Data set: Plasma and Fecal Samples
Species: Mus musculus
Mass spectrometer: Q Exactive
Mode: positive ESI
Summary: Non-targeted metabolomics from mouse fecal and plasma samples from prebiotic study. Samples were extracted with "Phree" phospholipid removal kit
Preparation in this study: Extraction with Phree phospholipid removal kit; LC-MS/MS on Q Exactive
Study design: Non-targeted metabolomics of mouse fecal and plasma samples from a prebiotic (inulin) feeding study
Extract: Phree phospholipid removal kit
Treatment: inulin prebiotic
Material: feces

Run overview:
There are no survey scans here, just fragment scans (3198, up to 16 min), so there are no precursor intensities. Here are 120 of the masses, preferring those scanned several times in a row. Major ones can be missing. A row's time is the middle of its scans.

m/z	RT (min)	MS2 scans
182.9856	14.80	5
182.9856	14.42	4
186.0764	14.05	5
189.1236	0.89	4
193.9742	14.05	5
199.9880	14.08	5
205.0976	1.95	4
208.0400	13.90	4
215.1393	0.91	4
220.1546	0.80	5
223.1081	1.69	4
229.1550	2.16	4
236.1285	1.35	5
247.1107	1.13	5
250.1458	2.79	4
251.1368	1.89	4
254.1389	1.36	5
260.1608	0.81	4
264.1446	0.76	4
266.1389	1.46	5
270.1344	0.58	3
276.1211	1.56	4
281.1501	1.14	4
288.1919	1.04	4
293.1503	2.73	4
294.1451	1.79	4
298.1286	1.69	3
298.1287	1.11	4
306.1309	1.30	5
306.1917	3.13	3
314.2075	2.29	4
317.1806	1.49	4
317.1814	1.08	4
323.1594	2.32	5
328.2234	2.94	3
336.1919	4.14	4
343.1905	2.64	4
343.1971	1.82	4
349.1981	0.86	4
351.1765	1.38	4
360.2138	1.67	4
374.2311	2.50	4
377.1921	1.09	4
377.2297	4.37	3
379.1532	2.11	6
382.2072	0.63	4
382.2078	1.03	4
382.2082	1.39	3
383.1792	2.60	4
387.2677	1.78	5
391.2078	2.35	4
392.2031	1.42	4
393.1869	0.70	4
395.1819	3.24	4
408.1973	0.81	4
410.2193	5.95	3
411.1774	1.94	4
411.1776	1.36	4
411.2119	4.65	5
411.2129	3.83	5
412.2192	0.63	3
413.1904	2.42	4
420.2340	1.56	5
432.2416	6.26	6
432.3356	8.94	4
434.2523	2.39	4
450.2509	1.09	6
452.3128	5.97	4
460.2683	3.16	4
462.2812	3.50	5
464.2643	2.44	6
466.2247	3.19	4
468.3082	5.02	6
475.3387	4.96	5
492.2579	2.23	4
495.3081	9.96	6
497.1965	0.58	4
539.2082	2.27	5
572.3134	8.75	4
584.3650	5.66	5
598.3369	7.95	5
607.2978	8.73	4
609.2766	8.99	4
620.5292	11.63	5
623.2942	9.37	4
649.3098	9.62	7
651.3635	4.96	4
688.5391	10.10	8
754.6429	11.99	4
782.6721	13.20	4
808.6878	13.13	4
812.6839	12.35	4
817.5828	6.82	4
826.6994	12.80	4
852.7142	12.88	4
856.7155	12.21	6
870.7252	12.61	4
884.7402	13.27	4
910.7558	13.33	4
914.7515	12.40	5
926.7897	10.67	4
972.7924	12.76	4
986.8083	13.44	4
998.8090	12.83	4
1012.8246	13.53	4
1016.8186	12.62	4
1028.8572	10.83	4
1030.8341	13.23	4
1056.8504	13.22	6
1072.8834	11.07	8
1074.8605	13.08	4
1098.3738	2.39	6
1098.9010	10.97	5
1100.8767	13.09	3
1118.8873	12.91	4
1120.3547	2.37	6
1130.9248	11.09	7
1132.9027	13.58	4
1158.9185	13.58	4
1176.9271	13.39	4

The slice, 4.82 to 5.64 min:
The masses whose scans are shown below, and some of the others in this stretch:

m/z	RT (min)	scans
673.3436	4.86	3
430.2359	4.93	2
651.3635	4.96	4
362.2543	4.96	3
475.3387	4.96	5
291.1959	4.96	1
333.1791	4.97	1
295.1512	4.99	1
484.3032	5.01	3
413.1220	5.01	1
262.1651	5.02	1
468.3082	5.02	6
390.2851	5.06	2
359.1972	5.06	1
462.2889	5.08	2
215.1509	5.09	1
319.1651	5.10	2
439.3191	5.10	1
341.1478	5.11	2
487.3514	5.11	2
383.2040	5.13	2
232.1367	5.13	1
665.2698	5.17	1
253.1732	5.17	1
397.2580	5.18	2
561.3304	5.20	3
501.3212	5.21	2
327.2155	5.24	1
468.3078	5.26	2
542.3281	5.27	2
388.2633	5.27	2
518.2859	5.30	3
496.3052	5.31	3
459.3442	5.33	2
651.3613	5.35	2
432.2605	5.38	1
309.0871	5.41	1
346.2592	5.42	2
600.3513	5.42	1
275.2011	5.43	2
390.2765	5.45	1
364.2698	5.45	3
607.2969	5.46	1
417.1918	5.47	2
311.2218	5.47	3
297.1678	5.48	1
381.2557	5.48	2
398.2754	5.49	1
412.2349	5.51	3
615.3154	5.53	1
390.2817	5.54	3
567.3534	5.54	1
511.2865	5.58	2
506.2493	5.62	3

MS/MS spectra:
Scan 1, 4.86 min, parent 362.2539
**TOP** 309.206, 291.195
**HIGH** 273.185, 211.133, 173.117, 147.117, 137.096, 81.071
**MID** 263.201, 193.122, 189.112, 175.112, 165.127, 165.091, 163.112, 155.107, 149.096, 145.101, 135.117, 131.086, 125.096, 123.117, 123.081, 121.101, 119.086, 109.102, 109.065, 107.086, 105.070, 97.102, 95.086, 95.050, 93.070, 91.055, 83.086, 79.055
Ion formula C18H36NO6+; adduct and structure open. Confidence 1.00.
Peaks:
309.206 C18H29O4+ (loss of 2 H2O + NH3)
291.195 C18H27O3+
273.185 C18H25O2+
263.201 C17H27O2+
193.122 C12H17O2+
189.112 C9H17O4+ (loss of C9H19NO2)
175.112 C12H15O+
173.117 C9H17O3+ (loss of C9H19NO3)
165.127 C11H17O+
165.091 C10H13O2+
163.112 C11H15O+
155.107 C9H15O2+
149.096 C10H13O+
147.117 C11H15+
145.101 C11H13+
137.096 C9H13O+
135.117 C10H15+
131.086 C10H11+
125.096 C8H13O+
123.117 C9H15+
123.081 C8H11O+
121.101 C9H13+
119.086 C9H11+
109.102 C8H13+
109.065 C7H9O+
107.086 C8H11+
105.070 C8H9+
97.102 C7H13+
95.086 C7H11+
95.050 C6H7O+
93.070 C7H9+
91.055 C7H7+
83.086 C6H11+
81.071 C6H9+
79.055 C6H7+

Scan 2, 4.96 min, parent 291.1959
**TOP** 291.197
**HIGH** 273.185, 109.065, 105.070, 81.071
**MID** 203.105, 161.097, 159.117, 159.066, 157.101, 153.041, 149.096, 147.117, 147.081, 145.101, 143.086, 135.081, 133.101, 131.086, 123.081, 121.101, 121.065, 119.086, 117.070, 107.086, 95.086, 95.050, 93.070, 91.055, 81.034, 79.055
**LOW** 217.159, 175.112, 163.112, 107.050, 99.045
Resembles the [M+H]+ spectrum of 8-[3-oxo-2-[(E)-pent-2-enyl]cyclopenten-1-yl]octanoic acid (CCC=CCC1=C(CCCCCCCC(=O)O)CCC1=O, m/z 293.2111); the precursor differs by -H2. Ion C18H27O3+, neutral C18H26O3. Treat the relationship as a lead only.
Peaks:
291.197 C18H27O3+ (precursor)
273.185 C18H25O2+ (loss of H2O)
175.112 C12H15O+ (loss of C6H12O2)
163.112 C11H15O+ (loss of C7H12O2)
161.097 C11H13O+ (loss of C7H14O2)
159.117 C12H15+ (loss of C6H12O3)
157.101 C12H13+ (loss of C6H14O3)
149.096 C10H13O+ (loss of C8H14O2)
147.117 C11H15+ (loss of C7H12O3)
147.081 C10H11O+ (loss of C8H16O2)
145.101 C11H13+ (loss of C7H14O3)
143.086 C11H11+ (loss of C7H16O3)
135.081 C9H11O+ (loss of C9H16O2)
133.101 C10H13+ (loss of C8H14O3)
131.086 C10H11+ (loss of C8H16O3)
123.081 C8H11O+ (loss of C10H16O2)
121.101 C9H13+ (loss of C9H14O3)
121.065 C8H9O+ (loss of C10H18O2)
119.086 C9H11+ (loss of C9H16O3)
117.070 C9H9+ (loss of C9H18O3)
109.065 C7H9O+ (loss of C11H18O2)
107.086 C8H11+ (loss of C10H16O3)
107.050 C7H7O+ (loss of C11H20O2)
105.070 C8H9+ (loss of C10H18O3)
95.086 C7H11+ (loss of C11H16O3)
95.050 C6H7O+ (loss of C12H20O2)
93.070 C7H9+ (loss of C11H18O3)
91.055 C7H7+
81.071 C6H9+
79.055 C6H7+

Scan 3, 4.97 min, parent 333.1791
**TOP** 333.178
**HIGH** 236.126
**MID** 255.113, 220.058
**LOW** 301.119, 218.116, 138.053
C16H26N2NaO4+; most likely C16H26N2O4 as [M+Na]+. No structure assigned. Confidence 0.99. Likely class: Carboxylic acids and derivatives.
Possible structures for C16H26N2O4 [M+Na]+ (probability):
O=C(CCC(=O)N1CCCC1C(=O)O)NC1CCCCCC1, p=0.17
not listed, p=0.83
Peaks:
333.178 C16H26N2NaO4+ (precursor)
236.126 C11H19NNaO3+ (loss of C5H7NO)
220.058 C9H11NNaO4+ (loss of C7H15N)
218.116 C11H17NNaO2+ (loss of C5H9NO2)

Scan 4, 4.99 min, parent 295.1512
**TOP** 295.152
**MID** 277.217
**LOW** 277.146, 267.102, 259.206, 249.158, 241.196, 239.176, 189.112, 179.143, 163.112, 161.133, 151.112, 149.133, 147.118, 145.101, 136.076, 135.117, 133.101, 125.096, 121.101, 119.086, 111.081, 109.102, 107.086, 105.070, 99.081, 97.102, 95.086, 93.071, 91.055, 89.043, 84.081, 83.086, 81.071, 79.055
Low-mass fragments fit 151.112 C10H15O+, 149.133 C11H17+, 145.101 C11H13+, 135.117 C10H15+, 133.101 C10H13+, 125.096 C8H13O+, 121.101 C9H13+, 119.086 C9H11+, 111.081 C7H11O+, 109.102 C8H13+, 107.086 C8H11+, 105.070 C8H9+, 99.081 C6H11O+, 97.102 C7H13+, 95.086 C7H11+, 93.071 C7H9+, 91.055 C7H7+, 84.081 C5H10N+, 83.086 C6H11+, 81.071 C6H9+, 79.055 C6H7+. Commonly read as 91.055 (benzyl or tropylium), 84.081 (lysine or pipecolate immonium), though other structures fit.

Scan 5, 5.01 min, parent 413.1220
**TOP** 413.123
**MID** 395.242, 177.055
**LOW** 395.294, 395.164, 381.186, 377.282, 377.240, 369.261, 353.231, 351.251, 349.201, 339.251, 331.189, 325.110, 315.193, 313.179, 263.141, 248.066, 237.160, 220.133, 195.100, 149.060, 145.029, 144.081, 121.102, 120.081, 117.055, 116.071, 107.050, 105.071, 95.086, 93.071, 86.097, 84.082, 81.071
Low-mass fragments fit 121.102 C9H13+, 116.071 C5H10NO2+, 105.071 C8H9+, 93.071 C7H9+, 86.097 C5H12N+, 84.082 C5H10N+. Commonly read as 86.097 (leucine or isoleucine immonium), though other structures fit.

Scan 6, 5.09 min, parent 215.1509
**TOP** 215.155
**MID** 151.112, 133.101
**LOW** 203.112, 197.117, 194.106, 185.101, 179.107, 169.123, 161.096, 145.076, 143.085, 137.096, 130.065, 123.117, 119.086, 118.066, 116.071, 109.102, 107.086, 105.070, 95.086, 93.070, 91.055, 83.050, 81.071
Low-mass fragments fit 133.101 C10H13+, 119.086 C9H11+, 116.071 C5H10NO2+, 109.102 C8H13+, 107.086 C8H11+, 105.070 C8H9+, 95.086 C7H11+, 93.070 C7H9+, 91.055 C7H7+, 81.071 C6H9+. Commonly read as 91.055 (benzyl or tropylium), though other structures fit.

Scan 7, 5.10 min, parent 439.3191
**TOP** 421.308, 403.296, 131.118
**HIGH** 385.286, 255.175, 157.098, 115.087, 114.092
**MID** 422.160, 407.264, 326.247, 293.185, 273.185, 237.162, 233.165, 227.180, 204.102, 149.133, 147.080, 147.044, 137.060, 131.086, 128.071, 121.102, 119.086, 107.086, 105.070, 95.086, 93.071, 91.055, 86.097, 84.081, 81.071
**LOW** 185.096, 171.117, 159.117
C24H43N2O5+; most likely C24H42N2O5 as [M+H]+. No structure assigned. Confidence 0.84.
Peaks:
421.308 C24H41N2O4+ (loss of H2O)
403.296 C24H39N2O3+ (loss of 2 H2O)
385.286 C24H37N2O2+ (loss of 3 H2O)
326.247 C22H32NO+
233.165 C14H21N2O+
227.180 C17H23+
204.102 C12H14NO2+
185.096 C13H13O+
171.117 C13H15+
159.117 C12H15+
157.098 C7H13N2O2+
149.133 C11H17+
147.080 C10H11O+
147.044 C9H7O2+
137.060 C8H9O2+
131.118 C6H15N2O+
131.086 C10H11+
128.071 C6H10NO2+
121.102 C9H13+
119.086 C9H11+
115.087 C5H11N2O+
114.092 C6H12NO+
107.086 C8H11+
105.070 C8H9+
95.086 C7H11+
93.071 C7H9+
91.055 C7H7+
86.097 C5H12N+
84.081 C5H10N+
81.071 C6H9+

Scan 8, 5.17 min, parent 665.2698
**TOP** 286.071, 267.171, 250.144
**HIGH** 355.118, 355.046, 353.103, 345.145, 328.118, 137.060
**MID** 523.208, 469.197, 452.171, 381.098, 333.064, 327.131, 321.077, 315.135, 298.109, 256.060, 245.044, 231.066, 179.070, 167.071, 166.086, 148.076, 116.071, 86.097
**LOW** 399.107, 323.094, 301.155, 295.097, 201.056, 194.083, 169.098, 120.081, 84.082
Low-mass fragments fit 167.071 C9H11O3+, 120.081 C8H10N+, 116.071 C5H10NO2+, 84.082 C5H10N+.

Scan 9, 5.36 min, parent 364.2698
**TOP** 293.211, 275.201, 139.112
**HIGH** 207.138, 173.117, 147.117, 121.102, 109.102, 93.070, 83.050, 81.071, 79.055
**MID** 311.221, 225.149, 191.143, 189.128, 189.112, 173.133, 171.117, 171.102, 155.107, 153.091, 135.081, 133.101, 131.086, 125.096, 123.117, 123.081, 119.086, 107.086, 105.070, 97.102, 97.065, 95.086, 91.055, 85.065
Tentatively the lipid FA 18:1;O4 (C18H34O6, [M+NH4]+). Confidence 0.71.
Peaks:
311.221 C18H31O4+ (loss of 2 H2O + NH3)
293.211 C18H29O3+
275.201 C18H27O2+
191.143 C13H19O+
189.128 C13H17O+
189.112 C9H17O4+ (loss of C9H21NO2)
173.133 C13H17+
173.117 C9H17O3+ (loss of C9H21NO3)
171.117 C13H15+
171.102 C9H15O3+
155.107 C9H15O2+
153.091 C9H13O2+
147.117 C11H15+
139.112 C9H15O+
135.081 C9H11O+
133.101 C10H13+
131.086 C10H11+
125.096 C8H13O+
123.117 C9H15+
123.081 C8H11O+
121.102 C9H13+
119.086 C9H11+
109.102 C8H13+
107.086 C8H11+
105.070 C8H9+
97.102 C7H13+
97.065 C6H9O+
95.086 C7H11+
93.070 C7H9+
91.055 C7H7+
85.065 C5H9O+
83.050 C5H7O+
81.071 C6H9+
79.055 C6H7+

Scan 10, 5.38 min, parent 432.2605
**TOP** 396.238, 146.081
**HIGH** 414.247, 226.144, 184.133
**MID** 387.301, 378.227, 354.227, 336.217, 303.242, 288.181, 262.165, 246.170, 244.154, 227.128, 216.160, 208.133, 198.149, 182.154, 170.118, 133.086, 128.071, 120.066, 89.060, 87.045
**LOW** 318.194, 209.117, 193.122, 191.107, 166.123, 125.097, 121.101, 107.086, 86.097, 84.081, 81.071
Candidate ion formulas, none certain: C21H38NO8+ 0.80. Under C21H38NO8+: peaks explained: 396.238 C21H34NO6+, 378.227 C21H32NO5+, 354.227 C19H32NO5+, 336.217 C19H30NO4+, 288.181 C14H26NO5+, 262.165 C12H24NO5+, 246.170 C12H24NO4+, 244.154 C12H22NO4+, 227.128 C12H19O4+, 226.144 C12H20NO3+, 216.160 C11H22NO3+, 209.117 C12H17O3+, 208.133 C12H18NO2+, 198.149 C11H20NO2+, 193.122 C12H17O2+, 191.107 C12H15O2+, 184.133 C10H18NO2+, 182.154 C11H20NO+, 170.118 C9H16NO2+, 166.123 C10H16NO+, 146.081 C6H12NO3+, 133.086 C6H13O3+, 128.071 C6H10NO2+, 125.097 C8H13O+, 121.101 C9H13+, 120.066 C4H10NO3+, 107.086 C8H11+, 89.060 C4H9O2+, 87.045 C4H7O2+, 86.097 C5H12N+, 84.081 C5H10N+, 81.071 C6H9+.

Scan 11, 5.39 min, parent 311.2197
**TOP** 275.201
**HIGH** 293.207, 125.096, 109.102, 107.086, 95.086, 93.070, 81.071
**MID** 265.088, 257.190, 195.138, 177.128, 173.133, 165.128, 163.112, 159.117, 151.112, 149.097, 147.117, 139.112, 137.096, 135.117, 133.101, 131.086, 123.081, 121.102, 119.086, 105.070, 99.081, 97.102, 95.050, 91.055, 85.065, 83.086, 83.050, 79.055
Elutes with scan 9, and together they fit one molecule, C18H34O6, as [M+NH4]+ there and [M+H-2H2O]+ here. From this scan alone: Best ion formula, uncertain: C16H32NaO4+. The call may need more than this one scan. Confidence 0.51.
Peaks:
173.133 C13H17+
165.128 C11H17O+
163.112 C11H15O+
159.117 C12H15+
151.112 C10H15O+
149.097 C10H13O+
147.117 C11H15+
139.112 C9H15O+
137.096 C9H13O+
135.117 C10H15+
133.101 C10H13+
131.086 C10H11+
125.096 C8H13O+
123.081 C8H11O+
121.102 C9H13+
119.086 C9H11+
109.102 C8H13+
107.086 C8H11+
105.070 C8H9+
99.081 C6H11O+
97.102 C7H13+
95.086 C7H11+
95.050 C6H7O+
93.070 C7H9+
91.055 C7H7+
85.065 C5H9O+
83.086 C6H11+
83.050 C5H7O+
81.071 C6H9+
79.055 C6H7+

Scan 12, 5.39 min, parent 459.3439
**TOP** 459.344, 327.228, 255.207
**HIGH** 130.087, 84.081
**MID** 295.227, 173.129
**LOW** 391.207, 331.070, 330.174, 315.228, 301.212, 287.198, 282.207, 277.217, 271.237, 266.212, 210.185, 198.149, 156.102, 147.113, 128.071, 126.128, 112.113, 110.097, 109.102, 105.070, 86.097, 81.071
C24H47N2O6+; most likely C24H46N2O6 as [M+H]+. No structure assigned. Confidence 0.73.
Peaks:
459.344 C24H47N2O6+ (precursor)
327.228 C17H31N2O4+ (loss of C7H16O2)
315.228 C16H31N2O4+ (loss of C8H16O2)
295.227 C18H31O3+ (loss of C6H16N2O3)
287.198 C14H27N2O4+ (loss of C10H20O2)
282.207 C16H28NO3+ (loss of C8H19NO3)
271.237 C15H31N2O2+ (loss of C9H16O4)
266.212 C16H28NO2+ (loss of C8H19NO4)
255.207 C14H27N2O2+
198.149 C11H20NO2+
173.129 C8H17N2O2+
147.113 C6H15N2O2+
130.087 C6H12NO2+
128.071 C6H10NO2+
126.128 C8H16N+
112.113 C7H14N+
86.097 C5H12N+
84.081 C5H10N+

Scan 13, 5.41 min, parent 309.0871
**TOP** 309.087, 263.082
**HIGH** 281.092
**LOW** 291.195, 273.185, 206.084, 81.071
[M+H]+ of C17H12N2O4, probably Flazin, O=C(O)c1cc2c([nH]c3ccccc32)c(-c2ccc(CO)o2)n1. Confidence 0.75.
Possible structures for C17H12N2O4 [M+H]+ (probability):
Flazin, O=C(O)c1cc2c([nH]c3ccccc32)c(-c2ccc(CO)o2)n1, p=0.75
not listed, p=0.25
Peaks:
309.087 C17H13N2O4+ (precursor)
281.092 C16H13N2O3+ (loss of CO)
263.082 C16H11N2O2+ (loss of CH2O2)

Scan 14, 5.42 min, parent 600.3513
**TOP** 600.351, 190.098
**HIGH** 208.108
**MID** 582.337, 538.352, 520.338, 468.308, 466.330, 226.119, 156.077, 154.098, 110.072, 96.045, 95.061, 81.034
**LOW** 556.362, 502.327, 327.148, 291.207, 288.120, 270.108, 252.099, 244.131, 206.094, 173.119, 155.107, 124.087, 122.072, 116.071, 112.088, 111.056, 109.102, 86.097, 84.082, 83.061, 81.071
Losses from the precursor: C5H8O4 to 468.308. Low-mass fragments fit 156.077 C6H10N3O2+, 154.098 C7H12N3O+, 124.087 C6H10N3+, 116.071 C5H10NO2+, 111.056 C5H7N2O+, 110.072 C5H8N3+, 109.102 C8H13+, 96.045 C5H6NO+, 95.061 C5H7N2+, 86.097 C5H12N+, 83.061 C4H7N2+, 81.034 C5H5O+. Commonly read as 110.072 (histidine immonium), though other structures fit.

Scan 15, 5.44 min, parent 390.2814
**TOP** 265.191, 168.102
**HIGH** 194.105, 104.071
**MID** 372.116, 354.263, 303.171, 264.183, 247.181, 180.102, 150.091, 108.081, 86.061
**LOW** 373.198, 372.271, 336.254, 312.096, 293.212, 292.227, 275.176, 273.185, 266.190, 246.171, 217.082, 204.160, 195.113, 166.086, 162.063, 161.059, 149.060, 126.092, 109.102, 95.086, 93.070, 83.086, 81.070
Low-mass fragments fit 126.092 C7H12NO+, 108.081 C7H10N+, 104.071 C4H10NO2+, 86.061 C4H8NO+, 83.086 C6H11+.

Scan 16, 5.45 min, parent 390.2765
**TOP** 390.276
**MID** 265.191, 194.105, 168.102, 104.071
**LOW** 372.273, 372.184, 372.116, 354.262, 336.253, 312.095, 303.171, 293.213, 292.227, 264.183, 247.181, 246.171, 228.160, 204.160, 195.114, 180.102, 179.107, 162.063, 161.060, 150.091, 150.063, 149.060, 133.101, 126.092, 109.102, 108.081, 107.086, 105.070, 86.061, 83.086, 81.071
Low-mass fragments fit 126.092 C7H12NO+, 108.081 C7H10N+, 104.071 C4H10NO2+, 86.061 C4H8NO+, 83.086 C6H11+.

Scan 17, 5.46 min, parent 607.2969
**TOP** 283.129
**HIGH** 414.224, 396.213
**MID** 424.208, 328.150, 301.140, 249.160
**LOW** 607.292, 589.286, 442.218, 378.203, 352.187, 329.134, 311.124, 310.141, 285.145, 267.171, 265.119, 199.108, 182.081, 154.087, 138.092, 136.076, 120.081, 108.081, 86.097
Low-mass fragments fit 154.087 C8H12NO2+, 136.076 C8H10NO+. Candidate ion formulas, none certain: C29H43N4O10+ 0.14.

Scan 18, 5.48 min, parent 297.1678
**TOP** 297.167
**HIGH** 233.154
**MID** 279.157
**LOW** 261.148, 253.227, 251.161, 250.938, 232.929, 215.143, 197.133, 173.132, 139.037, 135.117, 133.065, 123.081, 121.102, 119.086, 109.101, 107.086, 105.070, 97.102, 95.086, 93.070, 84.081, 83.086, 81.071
Losses from the precursor: H2O to 279.157. Low-mass fragments fit 173.132 C13H17+, 121.102 C9H13+, 109.101 C8H13+, 105.070 C8H9+, 95.086 C7H11+, 93.070 C7H9+, 84.081 C5H10N+, 83.086 C6H11+, 81.071 C6H9+.

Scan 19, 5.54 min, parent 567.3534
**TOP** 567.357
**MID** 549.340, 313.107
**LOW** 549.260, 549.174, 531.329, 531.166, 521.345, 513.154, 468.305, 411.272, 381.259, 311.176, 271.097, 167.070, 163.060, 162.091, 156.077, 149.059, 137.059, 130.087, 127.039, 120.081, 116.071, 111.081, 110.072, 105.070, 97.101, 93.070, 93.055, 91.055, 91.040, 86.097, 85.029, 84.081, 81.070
Low-mass fragments fit 156.077 C6H10N3O2+, 120.081 C8H10N+, 116.071 C5H10NO2+, 105.070 C8H9+, 93.055 C3H9O3+, 91.040 C3H7O3+, 86.097 C5H12N+, 85.029 C4H5O2+, 84.081 C5H10N+. Commonly read as 120.081 (phenylalanine immonium), 86.097 (leucine or isoleucine immonium), 84.081 (lysine or pipecolate immonium), though other structures fit.

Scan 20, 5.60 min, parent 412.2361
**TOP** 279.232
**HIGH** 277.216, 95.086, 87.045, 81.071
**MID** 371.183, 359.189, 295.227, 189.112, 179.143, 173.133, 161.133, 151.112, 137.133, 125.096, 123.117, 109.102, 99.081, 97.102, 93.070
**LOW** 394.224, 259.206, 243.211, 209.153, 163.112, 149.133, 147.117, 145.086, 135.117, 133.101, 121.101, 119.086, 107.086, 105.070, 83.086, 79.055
Best ion formula, uncertain: C18H38NO7S+. Confidence 0.50.
Peaks:
359.189 C18H31O5S+ (loss of 2 H2O + NH3)
209.153 C13H21O2+
189.112 C9H17O4+
179.143 C12H19O+
173.133 C13H17+
163.112 C11H15O+
161.133 C12H17+
151.112 C10H15O+
149.133 C11H17+
147.117 C11H15+
145.086 C7H13O3+
137.133 C10H17+
135.117 C10H15+
133.101 C10H13+
125.096 C8H13O+
123.117 C9H15+
121.101 C9H13+
119.086 C9H11+
109.102 C8H13+
107.086 C8H11+
105.070 C8H9+
99.081 C6H11O+
97.102 C7H13+
95.086 C7H11+
93.070 C7H9+
87.045 C4H7O2+
83.086 C6H11+
81.071 C6H9+
79.055 C6H7+

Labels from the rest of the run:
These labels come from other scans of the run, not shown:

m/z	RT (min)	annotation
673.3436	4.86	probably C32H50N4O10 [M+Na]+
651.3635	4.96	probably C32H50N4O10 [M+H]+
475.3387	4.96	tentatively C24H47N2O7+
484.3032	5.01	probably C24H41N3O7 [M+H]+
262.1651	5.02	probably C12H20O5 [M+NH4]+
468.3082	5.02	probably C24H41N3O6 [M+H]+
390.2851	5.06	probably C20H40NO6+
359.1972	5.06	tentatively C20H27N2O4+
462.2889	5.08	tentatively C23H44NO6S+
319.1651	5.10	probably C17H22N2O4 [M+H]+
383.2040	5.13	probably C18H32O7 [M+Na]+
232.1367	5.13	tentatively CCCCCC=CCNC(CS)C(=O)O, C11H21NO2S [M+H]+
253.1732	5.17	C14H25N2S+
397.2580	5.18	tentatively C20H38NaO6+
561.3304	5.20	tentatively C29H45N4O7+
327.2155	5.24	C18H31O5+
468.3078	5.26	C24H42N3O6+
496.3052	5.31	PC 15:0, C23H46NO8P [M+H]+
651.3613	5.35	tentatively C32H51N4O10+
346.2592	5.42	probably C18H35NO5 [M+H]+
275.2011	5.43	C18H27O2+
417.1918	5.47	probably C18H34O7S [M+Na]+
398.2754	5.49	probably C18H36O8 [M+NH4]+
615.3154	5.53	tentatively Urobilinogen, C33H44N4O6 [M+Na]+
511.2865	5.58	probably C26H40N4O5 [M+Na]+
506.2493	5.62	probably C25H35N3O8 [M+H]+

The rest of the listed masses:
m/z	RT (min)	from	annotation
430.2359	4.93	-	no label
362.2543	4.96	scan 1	C18H36NO6+
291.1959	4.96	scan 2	probably C18H26O3 [M+H]+
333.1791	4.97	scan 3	probably C16H26N2O4 [M+Na]+
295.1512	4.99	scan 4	no label
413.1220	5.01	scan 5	no label
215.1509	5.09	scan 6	no label
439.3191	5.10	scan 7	probably C24H42N2O5 [M+H]+
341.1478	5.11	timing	probably [M+Na]+ of the molecule that gives 319.1651 (C17H22N2O4)
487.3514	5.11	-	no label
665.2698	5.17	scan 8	no label
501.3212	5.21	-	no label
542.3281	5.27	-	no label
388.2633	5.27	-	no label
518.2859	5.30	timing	probably [M+Na]+ of the molecule that gives 496.3052 (PC 15:0)
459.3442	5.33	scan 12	probably C24H46N2O6 [M+H]+
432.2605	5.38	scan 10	no label
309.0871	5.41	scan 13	likely Flazin, C17H12N2O4 [M+H]+
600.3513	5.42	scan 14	no label
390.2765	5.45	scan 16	no label
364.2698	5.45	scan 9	tentatively FA 18:1;O4, C18H34O6 [M+NH4]+
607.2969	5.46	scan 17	no label
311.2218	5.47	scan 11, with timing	tentatively C16H32NaO4+, though it may just be [M+H-2H2O]+ of the molecule that gives 364.2698 (tentatively FA 18:1;O4)
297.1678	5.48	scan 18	no label
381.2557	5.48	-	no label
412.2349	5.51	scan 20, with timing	probably [M+NH4]+ of the molecule that gives 417.1918 (C18H34O7S)
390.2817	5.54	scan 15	no label
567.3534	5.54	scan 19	no label

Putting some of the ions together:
- At 5.10 min, 2 masses probably come from one molecule, C17H22N2O4: 319.1651 [M+H]+ and 341.1478 [M+Na]+.
- At 5.31 min, 2 masses probably come from one molecule, PC 15:0 (C23H46NO8P): 496.3052 [M+H]+ and 518.2859 [M+Na]+.
- At 5.47 min, 2 masses probably come from one molecule, C18H34O7S: 417.1918 [M+Na]+ and 412.2349 [M+NH4]+.